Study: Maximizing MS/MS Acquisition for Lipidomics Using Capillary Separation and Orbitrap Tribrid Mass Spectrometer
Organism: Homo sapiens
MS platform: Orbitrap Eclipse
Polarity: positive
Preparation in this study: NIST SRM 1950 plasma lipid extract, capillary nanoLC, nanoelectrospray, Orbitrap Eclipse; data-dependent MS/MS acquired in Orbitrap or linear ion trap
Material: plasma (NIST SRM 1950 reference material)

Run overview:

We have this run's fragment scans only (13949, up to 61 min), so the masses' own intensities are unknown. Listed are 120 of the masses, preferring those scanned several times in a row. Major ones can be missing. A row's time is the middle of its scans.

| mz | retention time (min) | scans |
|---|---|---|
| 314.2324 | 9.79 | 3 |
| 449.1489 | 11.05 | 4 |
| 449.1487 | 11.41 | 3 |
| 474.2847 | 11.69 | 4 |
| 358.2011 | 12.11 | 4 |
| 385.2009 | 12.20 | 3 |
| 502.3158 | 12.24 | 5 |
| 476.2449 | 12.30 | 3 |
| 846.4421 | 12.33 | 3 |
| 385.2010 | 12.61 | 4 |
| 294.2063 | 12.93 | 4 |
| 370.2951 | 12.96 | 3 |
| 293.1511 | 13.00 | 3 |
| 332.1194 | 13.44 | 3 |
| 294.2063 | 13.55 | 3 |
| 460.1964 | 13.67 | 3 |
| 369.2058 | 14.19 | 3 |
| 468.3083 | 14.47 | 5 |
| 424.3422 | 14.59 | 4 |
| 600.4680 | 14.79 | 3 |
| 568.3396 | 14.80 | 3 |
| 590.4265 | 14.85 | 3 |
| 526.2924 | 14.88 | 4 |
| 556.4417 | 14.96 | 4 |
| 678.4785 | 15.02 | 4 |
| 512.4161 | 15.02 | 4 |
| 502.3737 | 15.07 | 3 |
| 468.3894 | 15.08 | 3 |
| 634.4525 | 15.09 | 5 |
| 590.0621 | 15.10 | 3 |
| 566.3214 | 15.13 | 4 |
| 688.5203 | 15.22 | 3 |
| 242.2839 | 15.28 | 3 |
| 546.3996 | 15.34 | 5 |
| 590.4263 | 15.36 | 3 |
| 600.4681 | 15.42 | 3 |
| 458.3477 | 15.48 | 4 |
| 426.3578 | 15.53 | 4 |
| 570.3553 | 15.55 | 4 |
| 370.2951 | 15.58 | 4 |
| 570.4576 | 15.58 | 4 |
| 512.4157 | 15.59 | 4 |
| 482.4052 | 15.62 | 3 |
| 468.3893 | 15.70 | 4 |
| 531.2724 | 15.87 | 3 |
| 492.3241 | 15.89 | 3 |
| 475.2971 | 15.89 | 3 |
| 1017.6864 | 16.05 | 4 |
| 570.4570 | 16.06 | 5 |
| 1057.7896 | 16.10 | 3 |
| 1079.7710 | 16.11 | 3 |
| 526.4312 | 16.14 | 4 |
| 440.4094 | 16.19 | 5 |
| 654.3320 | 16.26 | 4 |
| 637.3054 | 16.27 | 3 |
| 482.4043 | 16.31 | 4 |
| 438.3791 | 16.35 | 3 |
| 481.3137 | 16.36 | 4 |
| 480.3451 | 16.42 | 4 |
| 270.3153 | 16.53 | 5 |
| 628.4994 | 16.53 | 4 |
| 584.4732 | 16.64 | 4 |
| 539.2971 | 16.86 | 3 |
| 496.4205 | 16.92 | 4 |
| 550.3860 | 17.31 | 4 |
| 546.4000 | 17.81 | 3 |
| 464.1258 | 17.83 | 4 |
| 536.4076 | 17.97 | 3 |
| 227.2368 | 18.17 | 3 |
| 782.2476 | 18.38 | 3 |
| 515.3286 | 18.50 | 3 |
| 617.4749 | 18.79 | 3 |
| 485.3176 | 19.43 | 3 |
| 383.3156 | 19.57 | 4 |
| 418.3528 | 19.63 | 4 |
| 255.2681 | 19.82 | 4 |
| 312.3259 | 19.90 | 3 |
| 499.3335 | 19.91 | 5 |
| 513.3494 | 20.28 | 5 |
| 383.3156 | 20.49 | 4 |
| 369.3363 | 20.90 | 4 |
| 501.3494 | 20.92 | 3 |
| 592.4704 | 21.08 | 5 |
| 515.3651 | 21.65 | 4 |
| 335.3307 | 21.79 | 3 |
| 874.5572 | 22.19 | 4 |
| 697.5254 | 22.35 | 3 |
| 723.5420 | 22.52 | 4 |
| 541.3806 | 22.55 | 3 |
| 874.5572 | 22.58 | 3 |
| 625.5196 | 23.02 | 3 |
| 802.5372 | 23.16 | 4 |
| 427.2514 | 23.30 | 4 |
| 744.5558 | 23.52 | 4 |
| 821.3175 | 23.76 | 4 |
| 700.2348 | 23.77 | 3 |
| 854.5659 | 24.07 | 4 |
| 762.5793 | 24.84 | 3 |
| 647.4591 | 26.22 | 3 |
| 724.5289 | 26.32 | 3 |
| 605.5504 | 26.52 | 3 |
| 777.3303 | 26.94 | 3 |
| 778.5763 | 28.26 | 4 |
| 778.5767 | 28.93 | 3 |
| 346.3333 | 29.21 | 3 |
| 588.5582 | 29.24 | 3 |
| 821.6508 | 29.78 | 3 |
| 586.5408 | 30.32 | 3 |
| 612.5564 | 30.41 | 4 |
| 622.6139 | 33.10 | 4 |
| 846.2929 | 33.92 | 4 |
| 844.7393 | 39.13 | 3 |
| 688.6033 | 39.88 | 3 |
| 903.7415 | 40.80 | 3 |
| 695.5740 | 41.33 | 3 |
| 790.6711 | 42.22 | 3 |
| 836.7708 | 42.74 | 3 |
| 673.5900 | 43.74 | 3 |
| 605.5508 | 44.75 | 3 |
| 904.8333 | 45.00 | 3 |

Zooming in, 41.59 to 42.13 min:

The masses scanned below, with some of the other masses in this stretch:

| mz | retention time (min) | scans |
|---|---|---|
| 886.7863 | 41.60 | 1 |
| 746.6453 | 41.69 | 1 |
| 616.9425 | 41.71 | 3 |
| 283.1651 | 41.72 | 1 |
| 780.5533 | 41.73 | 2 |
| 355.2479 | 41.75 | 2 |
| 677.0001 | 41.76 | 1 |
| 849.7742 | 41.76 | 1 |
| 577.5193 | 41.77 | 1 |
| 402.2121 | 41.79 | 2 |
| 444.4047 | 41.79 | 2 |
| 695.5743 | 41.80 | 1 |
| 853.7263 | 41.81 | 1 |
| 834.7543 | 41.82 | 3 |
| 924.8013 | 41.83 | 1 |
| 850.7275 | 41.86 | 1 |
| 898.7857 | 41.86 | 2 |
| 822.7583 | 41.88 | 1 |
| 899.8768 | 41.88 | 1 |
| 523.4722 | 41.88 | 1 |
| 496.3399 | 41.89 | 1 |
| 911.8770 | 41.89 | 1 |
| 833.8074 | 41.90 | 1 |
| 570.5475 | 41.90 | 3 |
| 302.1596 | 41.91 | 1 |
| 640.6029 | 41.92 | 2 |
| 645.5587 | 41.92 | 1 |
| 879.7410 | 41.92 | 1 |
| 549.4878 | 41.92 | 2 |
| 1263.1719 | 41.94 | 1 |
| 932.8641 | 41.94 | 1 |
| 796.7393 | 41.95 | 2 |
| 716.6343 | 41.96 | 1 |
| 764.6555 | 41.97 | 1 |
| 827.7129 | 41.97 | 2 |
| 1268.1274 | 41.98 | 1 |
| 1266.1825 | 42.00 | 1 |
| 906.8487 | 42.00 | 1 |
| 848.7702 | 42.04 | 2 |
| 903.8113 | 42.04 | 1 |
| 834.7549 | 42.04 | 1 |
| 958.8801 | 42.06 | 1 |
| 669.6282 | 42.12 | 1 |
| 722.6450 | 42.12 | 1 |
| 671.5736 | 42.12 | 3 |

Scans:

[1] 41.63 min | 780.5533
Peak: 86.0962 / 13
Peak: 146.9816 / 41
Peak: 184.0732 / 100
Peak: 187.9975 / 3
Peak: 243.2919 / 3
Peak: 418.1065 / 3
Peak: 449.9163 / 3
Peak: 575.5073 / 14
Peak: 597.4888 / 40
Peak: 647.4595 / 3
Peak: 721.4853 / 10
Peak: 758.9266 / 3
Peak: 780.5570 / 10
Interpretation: Ion formula C42H80NNaO8P+; adduct and structure open.
Peaks: 780.5570 C42H80NNaO8P+ precursor | 146.9816 C2H5NaO4P+ | 86.0962 C5H12N+

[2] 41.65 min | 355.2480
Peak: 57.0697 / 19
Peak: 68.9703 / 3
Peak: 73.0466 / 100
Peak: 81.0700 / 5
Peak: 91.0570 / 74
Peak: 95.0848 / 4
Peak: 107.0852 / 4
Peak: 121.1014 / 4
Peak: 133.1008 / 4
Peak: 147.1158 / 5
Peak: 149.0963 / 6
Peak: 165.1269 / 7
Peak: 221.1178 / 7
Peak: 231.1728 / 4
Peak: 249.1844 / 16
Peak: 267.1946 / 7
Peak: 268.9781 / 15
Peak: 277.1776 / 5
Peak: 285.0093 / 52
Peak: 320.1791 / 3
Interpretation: Likely siloxane background ion.

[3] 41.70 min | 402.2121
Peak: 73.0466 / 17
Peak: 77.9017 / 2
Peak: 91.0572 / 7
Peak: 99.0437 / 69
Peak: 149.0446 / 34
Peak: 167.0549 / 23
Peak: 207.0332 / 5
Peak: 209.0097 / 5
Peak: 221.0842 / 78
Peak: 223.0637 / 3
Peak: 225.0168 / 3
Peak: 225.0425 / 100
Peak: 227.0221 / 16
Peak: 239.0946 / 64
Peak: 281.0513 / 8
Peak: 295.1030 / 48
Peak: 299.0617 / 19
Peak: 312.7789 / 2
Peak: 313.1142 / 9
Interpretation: Likely siloxane background ion.

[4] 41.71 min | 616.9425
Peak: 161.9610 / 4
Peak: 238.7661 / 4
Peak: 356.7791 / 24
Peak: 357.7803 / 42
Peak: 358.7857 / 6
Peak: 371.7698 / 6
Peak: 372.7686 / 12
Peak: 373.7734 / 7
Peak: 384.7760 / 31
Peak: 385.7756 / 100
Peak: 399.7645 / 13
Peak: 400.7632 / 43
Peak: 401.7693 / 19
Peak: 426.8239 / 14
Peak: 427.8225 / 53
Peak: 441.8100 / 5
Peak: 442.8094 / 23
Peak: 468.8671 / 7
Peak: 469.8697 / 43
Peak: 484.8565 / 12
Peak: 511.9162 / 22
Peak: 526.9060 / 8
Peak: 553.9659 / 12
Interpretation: Likely inorganic or metal-containing ion.

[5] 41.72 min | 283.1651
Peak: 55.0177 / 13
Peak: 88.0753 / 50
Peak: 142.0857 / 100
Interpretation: Best ion formula, uncertain: C14H23N2O4+.
Peaks: 142.0857 C7H12NO2+ (C7H11NO2 lost) | 88.0753 C4H10NO+ (C10H13NO3 lost) | 55.0177 C3H3O+

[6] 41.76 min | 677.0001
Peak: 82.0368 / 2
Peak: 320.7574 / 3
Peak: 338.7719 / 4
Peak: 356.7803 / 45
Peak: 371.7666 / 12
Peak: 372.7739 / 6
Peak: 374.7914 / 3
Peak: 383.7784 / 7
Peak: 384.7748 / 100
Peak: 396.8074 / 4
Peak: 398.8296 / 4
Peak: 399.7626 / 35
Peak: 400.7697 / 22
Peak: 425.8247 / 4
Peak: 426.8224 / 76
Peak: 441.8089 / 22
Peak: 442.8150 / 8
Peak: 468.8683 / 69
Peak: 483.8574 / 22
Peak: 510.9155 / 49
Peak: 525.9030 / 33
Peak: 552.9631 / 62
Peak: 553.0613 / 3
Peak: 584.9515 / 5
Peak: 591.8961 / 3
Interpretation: Likely inorganic or metal-containing ion.

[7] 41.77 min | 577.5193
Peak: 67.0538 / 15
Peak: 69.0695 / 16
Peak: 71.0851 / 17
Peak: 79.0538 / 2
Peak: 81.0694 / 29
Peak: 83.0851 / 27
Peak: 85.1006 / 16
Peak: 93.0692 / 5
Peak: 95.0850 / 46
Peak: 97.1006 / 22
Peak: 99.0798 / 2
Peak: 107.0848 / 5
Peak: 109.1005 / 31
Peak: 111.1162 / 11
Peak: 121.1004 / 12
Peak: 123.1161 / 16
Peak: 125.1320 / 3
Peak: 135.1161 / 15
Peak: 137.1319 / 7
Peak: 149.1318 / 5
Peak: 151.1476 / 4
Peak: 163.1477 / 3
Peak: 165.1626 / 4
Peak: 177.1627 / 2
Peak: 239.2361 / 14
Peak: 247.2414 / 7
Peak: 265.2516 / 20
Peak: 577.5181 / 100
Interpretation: Ion formula C37H69O4+; adduct and structure open. Likely class: Glycerolipids.
Peaks: 577.5181 C37H69O4+ precursor | 265.2516 C18H33O+ | 247.2414 C18H31+ | 239.2361 C16H31O+ | 177.1627 C13H21+ | 165.1626 C12H21+ | 163.1477 C12H19+ | 151.1476 C11H19+ | 149.1318 C11H17+ | 137.1319 C10H17+ | 135.1161 C10H15+ | 125.1320 C9H17+ | 123.1161 C9H15+ | 121.1004 C9H13+ | 111.1162 C8H15+ | 109.1005 C8H13+ | 107.0848 C8H11+ | 99.0798 C6H11O+ | 97.1006 C7H13+ | 95.0850 C7H11+ | 93.0692 C7H9+ | 85.1006 C6H13+ | 83.0851 C6H11+ | 81.0694 C6H9+ | 71.0851 C5H11+ | 69.0695 C5H9+ | 67.0538 C5H7+

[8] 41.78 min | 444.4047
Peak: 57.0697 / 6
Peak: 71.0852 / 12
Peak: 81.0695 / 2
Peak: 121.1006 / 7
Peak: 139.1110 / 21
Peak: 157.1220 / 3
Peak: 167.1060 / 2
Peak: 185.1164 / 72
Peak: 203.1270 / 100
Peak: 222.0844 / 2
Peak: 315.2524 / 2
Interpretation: Ion formula C26H54NO4+; adduct and structure open. Likely class: Fatty Acyls.
Peaks: 203.1270 C10H19O4+ | 185.1164 C10H17O3+ | 139.1110 C9H15O+ | 121.1006 C9H13+ | 71.0852 C5H11+ | 57.0697 C4H9+

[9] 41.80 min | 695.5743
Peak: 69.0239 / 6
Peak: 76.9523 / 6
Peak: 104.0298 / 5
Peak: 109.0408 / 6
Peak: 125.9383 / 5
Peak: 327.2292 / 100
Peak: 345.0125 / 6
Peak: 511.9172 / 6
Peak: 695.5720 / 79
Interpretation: Likely the lipid CE 20:4 (C47H76O2, [M+Na]+). This ion alone may not settle the call.
Peaks: 695.5720 C47H76NaO2+ precursor | 327.2292 C20H32NaO2+

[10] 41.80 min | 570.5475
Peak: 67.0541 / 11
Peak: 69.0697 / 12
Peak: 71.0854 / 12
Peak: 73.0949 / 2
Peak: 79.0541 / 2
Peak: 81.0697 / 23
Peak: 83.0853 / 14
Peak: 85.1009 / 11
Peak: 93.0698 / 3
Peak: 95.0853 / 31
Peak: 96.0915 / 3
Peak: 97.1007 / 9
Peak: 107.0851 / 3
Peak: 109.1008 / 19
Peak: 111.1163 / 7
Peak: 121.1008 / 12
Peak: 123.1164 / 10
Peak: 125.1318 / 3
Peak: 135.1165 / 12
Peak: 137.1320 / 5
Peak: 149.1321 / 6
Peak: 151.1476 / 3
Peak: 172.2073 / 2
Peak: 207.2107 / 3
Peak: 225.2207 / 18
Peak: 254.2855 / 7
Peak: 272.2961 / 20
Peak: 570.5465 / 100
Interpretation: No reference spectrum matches. Formula: undetermined. By mass alone: 151.1476 C11H19+, 149.1321 C11H17+, 137.1320 C10H17+, 135.1165 C10H15+, 125.1318 C9H17+, 123.1164 C9H15+, 121.1008 C9H13+, 111.1163 C8H15+, 109.1008 C8H13+, 107.0851 C8H11+, 97.1007 C7H13+, 95.0853 C7H11+, 93.0698 C7H9+, 85.1009 C6H13+, 83.0853 C6H11+, 81.0697 C6H9+, 79.0541 C6H7+, 71.0854 C5H11+, 69.0697 C5H9+, 67.0541 C5H7+.

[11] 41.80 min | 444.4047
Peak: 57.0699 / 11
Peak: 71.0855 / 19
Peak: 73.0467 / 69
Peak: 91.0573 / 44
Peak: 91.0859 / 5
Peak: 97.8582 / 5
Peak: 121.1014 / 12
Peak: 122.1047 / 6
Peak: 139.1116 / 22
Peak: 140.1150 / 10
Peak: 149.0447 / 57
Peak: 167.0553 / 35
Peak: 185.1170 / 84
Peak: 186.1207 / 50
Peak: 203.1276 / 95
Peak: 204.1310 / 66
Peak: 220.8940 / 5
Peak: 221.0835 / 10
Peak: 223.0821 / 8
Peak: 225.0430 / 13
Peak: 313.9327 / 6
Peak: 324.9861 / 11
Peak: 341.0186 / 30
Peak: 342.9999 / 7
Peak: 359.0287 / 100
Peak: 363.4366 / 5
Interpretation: Likely formula C26H50O4 ([M+NH4]+, ion C26H54NO4+). Much of the strong signal is not assigned to this ion.

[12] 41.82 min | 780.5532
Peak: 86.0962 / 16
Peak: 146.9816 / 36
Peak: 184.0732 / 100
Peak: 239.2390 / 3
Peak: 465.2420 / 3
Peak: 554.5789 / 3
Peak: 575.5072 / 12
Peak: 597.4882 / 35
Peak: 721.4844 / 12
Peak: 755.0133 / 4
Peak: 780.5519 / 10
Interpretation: Best ion formula, uncertain: C42H80NNaO8P+.
Peaks: 780.5519 C42H80NNaO8P+ precursor | 597.4882 C39H65O4+ | 146.9816 C2H5NaO4P+ | 86.0962 C5H12N+

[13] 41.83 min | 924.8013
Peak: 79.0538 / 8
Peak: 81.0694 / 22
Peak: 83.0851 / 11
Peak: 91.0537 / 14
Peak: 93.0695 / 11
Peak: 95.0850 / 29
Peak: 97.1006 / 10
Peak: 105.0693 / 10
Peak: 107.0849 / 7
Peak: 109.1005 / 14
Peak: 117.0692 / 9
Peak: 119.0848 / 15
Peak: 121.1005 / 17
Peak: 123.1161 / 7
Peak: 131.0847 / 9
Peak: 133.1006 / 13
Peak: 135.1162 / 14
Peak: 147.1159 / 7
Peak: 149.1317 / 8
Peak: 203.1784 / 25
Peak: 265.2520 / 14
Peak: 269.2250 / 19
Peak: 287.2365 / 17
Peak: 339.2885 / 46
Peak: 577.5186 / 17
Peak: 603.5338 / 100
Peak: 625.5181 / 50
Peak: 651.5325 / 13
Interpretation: triacylglycerol; TG 56:6; C59H102O6; [M+NH4]+.
Peaks: 651.5325 C43H71O4+ | 625.5181 C41H69O4+ | 603.5338 C39H71O4+ | 577.5186 C37H69O4+ | 339.2885 C21H39O3+ | 287.2365 C20H31O+ | 269.2250 C20H29+ | 265.2520 C18H33O+ | 203.1784 C15H23+ | 149.1317 C11H17+ | 147.1159 C11H15+ | 135.1162 C10H15+ | 133.1006 C10H13+ | 131.0847 C10H11+ | 123.1161 C9H15+ | 121.1005 C9H13+ | 119.0848 C9H11+ | 117.0692 C9H9+ | 109.1005 C8H13+ | 107.0849 C8H11+ | 105.0693 C8H9+ | 97.1006 C7H13+ | 95.0850 C7H11+ | 93.0695 C7H9+ | 91.0537 C7H7+ | 83.0851 C6H11+ | 81.0694 C6H9+ | 79.0538 C6H7+

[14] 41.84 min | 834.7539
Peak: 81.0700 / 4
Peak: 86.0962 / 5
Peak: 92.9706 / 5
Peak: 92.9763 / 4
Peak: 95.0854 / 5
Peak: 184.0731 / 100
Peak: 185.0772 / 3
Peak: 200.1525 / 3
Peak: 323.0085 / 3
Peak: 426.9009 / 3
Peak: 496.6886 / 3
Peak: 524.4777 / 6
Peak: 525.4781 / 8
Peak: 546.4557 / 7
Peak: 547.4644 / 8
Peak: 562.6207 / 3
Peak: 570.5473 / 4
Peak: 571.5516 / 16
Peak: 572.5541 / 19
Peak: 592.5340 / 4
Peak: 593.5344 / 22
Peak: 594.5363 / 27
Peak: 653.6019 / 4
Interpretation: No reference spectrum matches. Formula: undetermined. By mass alone: 95.0854 C7H11+, 86.0962 C5H12N+.

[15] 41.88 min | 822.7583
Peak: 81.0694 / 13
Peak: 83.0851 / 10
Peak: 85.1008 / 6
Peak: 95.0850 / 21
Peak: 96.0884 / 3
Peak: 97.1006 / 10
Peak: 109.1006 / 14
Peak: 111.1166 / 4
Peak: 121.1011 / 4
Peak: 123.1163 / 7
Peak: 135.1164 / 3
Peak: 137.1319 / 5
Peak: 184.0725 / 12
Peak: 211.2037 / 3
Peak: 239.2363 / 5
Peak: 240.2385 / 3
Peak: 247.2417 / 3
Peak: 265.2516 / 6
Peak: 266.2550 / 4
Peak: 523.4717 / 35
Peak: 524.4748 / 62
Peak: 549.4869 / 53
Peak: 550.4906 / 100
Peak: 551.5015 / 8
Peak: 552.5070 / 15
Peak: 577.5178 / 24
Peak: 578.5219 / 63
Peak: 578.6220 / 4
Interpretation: Lipid: TG 48:1 (C51H96O6, [M+NH4]+).
Peaks: 577.5178 C37H69O4+ | 551.5015 C35H67O4+ | 549.4869 C35H65O4+ | 523.4717 C33H63O4+ | 265.2516 C18H33O+ | 239.2363 C16H31O+ | 137.1319 C10H17+ | 123.1163 C9H15+ | 109.1006 C8H13+ | 97.1006 C7H13+ | 95.0850 C7H11+ | 85.1008 C6H13+ | 83.0851 C6H11+ | 81.0694 C6H9+

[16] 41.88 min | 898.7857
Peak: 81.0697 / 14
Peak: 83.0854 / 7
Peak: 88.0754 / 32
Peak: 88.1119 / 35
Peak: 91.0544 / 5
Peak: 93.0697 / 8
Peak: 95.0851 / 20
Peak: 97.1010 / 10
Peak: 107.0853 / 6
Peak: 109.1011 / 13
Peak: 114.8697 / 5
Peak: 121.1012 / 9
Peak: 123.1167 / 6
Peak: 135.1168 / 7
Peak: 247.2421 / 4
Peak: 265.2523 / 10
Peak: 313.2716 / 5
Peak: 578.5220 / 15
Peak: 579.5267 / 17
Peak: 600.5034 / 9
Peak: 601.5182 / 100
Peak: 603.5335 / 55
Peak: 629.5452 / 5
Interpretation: Ion formula C57H104NO6+; adduct and structure open. Likely class: Glycerolipids.
Peaks: 603.5335 C39H71O4+ | 601.5182 C39H69O4+ | 265.2523 C18H33O+ | 247.2421 C18H31+ | 135.1168 C10H15+ | 123.1167 C9H15+ | 121.1012 C9H13+ | 109.1011 C8H13+ | 107.0853 C8H11+ | 97.1010 C7H13+ | 95.0851 C7H11+ | 93.0697 C7H9+ | 91.0544 C7H7+ | 83.0854 C6H11+ | 81.0697 C6H9+

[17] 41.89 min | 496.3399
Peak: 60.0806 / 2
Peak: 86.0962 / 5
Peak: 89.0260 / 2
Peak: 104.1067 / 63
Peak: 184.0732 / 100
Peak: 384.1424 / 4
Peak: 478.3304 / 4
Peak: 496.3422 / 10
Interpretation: Level 3: LPC 16:0 | C24H50NO7P | [M+H]+.
Peaks: 496.3422 C24H51NO7P+ precursor | 184.0732 C5H15NO4P+ | 104.1067 C5H14NO+ | 86.0962 C5H12N+

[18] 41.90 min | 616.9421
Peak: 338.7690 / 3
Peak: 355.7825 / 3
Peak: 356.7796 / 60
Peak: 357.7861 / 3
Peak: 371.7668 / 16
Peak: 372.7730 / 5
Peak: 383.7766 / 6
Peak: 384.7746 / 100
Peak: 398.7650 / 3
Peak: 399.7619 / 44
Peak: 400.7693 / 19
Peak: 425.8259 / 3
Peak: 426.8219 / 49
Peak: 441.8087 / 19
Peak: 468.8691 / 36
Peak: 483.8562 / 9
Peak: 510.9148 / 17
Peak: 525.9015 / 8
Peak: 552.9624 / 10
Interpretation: Likely inorganic or metal-containing ion.

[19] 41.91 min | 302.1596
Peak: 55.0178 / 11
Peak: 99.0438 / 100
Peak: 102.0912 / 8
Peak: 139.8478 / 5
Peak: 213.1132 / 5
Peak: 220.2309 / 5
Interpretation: Likely formula C14H20O6 ([M+NH4]+, ion C14H24NO6+).
Peaks: 99.0438 C5H7O2+ | 55.0178 C3H3O+

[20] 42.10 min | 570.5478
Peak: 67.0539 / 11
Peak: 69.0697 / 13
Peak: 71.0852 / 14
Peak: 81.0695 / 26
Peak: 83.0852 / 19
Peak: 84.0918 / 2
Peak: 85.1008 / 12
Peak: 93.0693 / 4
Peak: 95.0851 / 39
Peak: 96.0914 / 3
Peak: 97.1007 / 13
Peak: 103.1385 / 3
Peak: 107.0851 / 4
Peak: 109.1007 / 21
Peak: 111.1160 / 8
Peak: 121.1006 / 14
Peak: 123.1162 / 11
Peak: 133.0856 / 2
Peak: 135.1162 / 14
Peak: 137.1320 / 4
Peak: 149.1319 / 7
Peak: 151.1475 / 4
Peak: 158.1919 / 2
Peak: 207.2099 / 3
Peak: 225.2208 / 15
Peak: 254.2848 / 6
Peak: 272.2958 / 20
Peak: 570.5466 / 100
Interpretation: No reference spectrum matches. Formula: undetermined. By mass alone: 151.1475 C11H19+, 149.1319 C11H17+, 137.1320 C10H17+, 135.1162 C10H15+, 133.0856 C6H13O3+, 123.1162 C9H15+, 121.1006 C9H13+, 111.1160 C8H15+, 109.1007 C8H13+, 107.0851 C8H11+, 97.1007 C7H13+, 95.0851 C7H11+, 93.0693 C7H9+, 85.1008 C6H13+, 83.0852 C6H11+, 81.0695 C6H9+, 71.0852 C5H11+, 69.0697 C5H9+, 67.0539 C5H7+.

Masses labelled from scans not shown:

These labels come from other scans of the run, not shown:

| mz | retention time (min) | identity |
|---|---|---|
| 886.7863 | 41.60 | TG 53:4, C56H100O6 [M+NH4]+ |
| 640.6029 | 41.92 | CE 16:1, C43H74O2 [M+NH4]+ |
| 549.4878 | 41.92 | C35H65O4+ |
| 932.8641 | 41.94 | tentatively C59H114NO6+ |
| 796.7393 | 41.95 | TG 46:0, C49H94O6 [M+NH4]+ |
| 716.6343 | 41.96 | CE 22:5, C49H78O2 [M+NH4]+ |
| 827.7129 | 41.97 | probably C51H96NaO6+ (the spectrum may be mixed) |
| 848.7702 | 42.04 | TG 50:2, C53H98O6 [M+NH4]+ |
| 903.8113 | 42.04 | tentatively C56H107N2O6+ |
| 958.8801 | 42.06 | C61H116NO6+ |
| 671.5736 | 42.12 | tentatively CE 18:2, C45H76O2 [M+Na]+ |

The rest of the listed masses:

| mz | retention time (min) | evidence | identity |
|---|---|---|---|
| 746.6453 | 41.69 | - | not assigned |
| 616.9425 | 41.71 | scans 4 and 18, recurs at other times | probably an inorganic or metal-containing ion (perhaps background, or a peak's tail) |
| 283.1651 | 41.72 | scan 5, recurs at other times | tentatively C14H23N2O4+ (perhaps background, or a peak's tail) |
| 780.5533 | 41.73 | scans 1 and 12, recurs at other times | C42H80NNaO8P+ (perhaps background, or a peak's tail) |
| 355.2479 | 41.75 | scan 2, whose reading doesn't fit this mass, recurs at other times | not assigned (perhaps background, or a peak's tail) |
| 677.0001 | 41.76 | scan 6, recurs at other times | probably an inorganic or metal-containing ion (perhaps background, or a peak's tail) |
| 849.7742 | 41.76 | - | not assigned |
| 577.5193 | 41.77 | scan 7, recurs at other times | C37H69O4+ (perhaps background, or a peak's tail) |
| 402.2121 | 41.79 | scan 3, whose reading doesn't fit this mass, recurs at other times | not assigned (perhaps background, or a peak's tail) |
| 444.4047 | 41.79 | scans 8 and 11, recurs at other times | probably C26H50O4 [M+NH4]+ (the spectrum may be mixed) (perhaps background, or a peak's tail) |
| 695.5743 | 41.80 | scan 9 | likely CE 20:4, C47H76O2 [M+Na]+ |
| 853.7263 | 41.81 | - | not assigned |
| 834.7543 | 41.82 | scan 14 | not assigned |
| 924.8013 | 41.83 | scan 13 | TG 56:6, C59H102O6 [M+NH4]+ |
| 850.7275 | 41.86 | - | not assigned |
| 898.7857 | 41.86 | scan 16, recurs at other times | C57H104NO6+ (perhaps background, or a peak's tail) |
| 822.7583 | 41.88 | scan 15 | TG 48:1, C51H96O6 [M+NH4]+ |
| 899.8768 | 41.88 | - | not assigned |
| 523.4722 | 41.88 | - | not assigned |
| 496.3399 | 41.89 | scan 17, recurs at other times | LPC 16:0, C24H50NO7P [M+H]+ (perhaps background, or a peak's tail) |
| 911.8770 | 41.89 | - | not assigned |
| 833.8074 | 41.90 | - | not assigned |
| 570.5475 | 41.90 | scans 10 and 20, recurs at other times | not assigned (perhaps background, or a peak's tail) |
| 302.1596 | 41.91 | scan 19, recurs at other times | probably C14H20O6 [M+NH4]+ (perhaps background, or a peak's tail) |
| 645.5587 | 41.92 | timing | probably [M+Na]+ of the molecule that gives 640.6029 (CE 16:1) |
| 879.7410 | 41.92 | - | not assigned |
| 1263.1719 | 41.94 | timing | probably [2M+NH4]+ of the molecule that gives 640.6029 (CE 16:1) |
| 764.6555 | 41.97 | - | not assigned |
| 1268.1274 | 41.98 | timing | probably [2M+Na]+ of the molecule that gives 640.6029 (CE 16:1) |
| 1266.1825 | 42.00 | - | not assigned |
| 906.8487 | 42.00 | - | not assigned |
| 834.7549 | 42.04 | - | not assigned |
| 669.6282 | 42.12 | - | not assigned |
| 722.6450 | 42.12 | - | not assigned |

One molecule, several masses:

- At 41.92 min, 4 masses probably come from one molecule, CE 16:1 (C43H74O2): 640.6029 [M+NH4]+, 645.5587 [M+Na]+, 1268.1274 [2M+Na]+ and 1263.1719 [2M+NH4]+.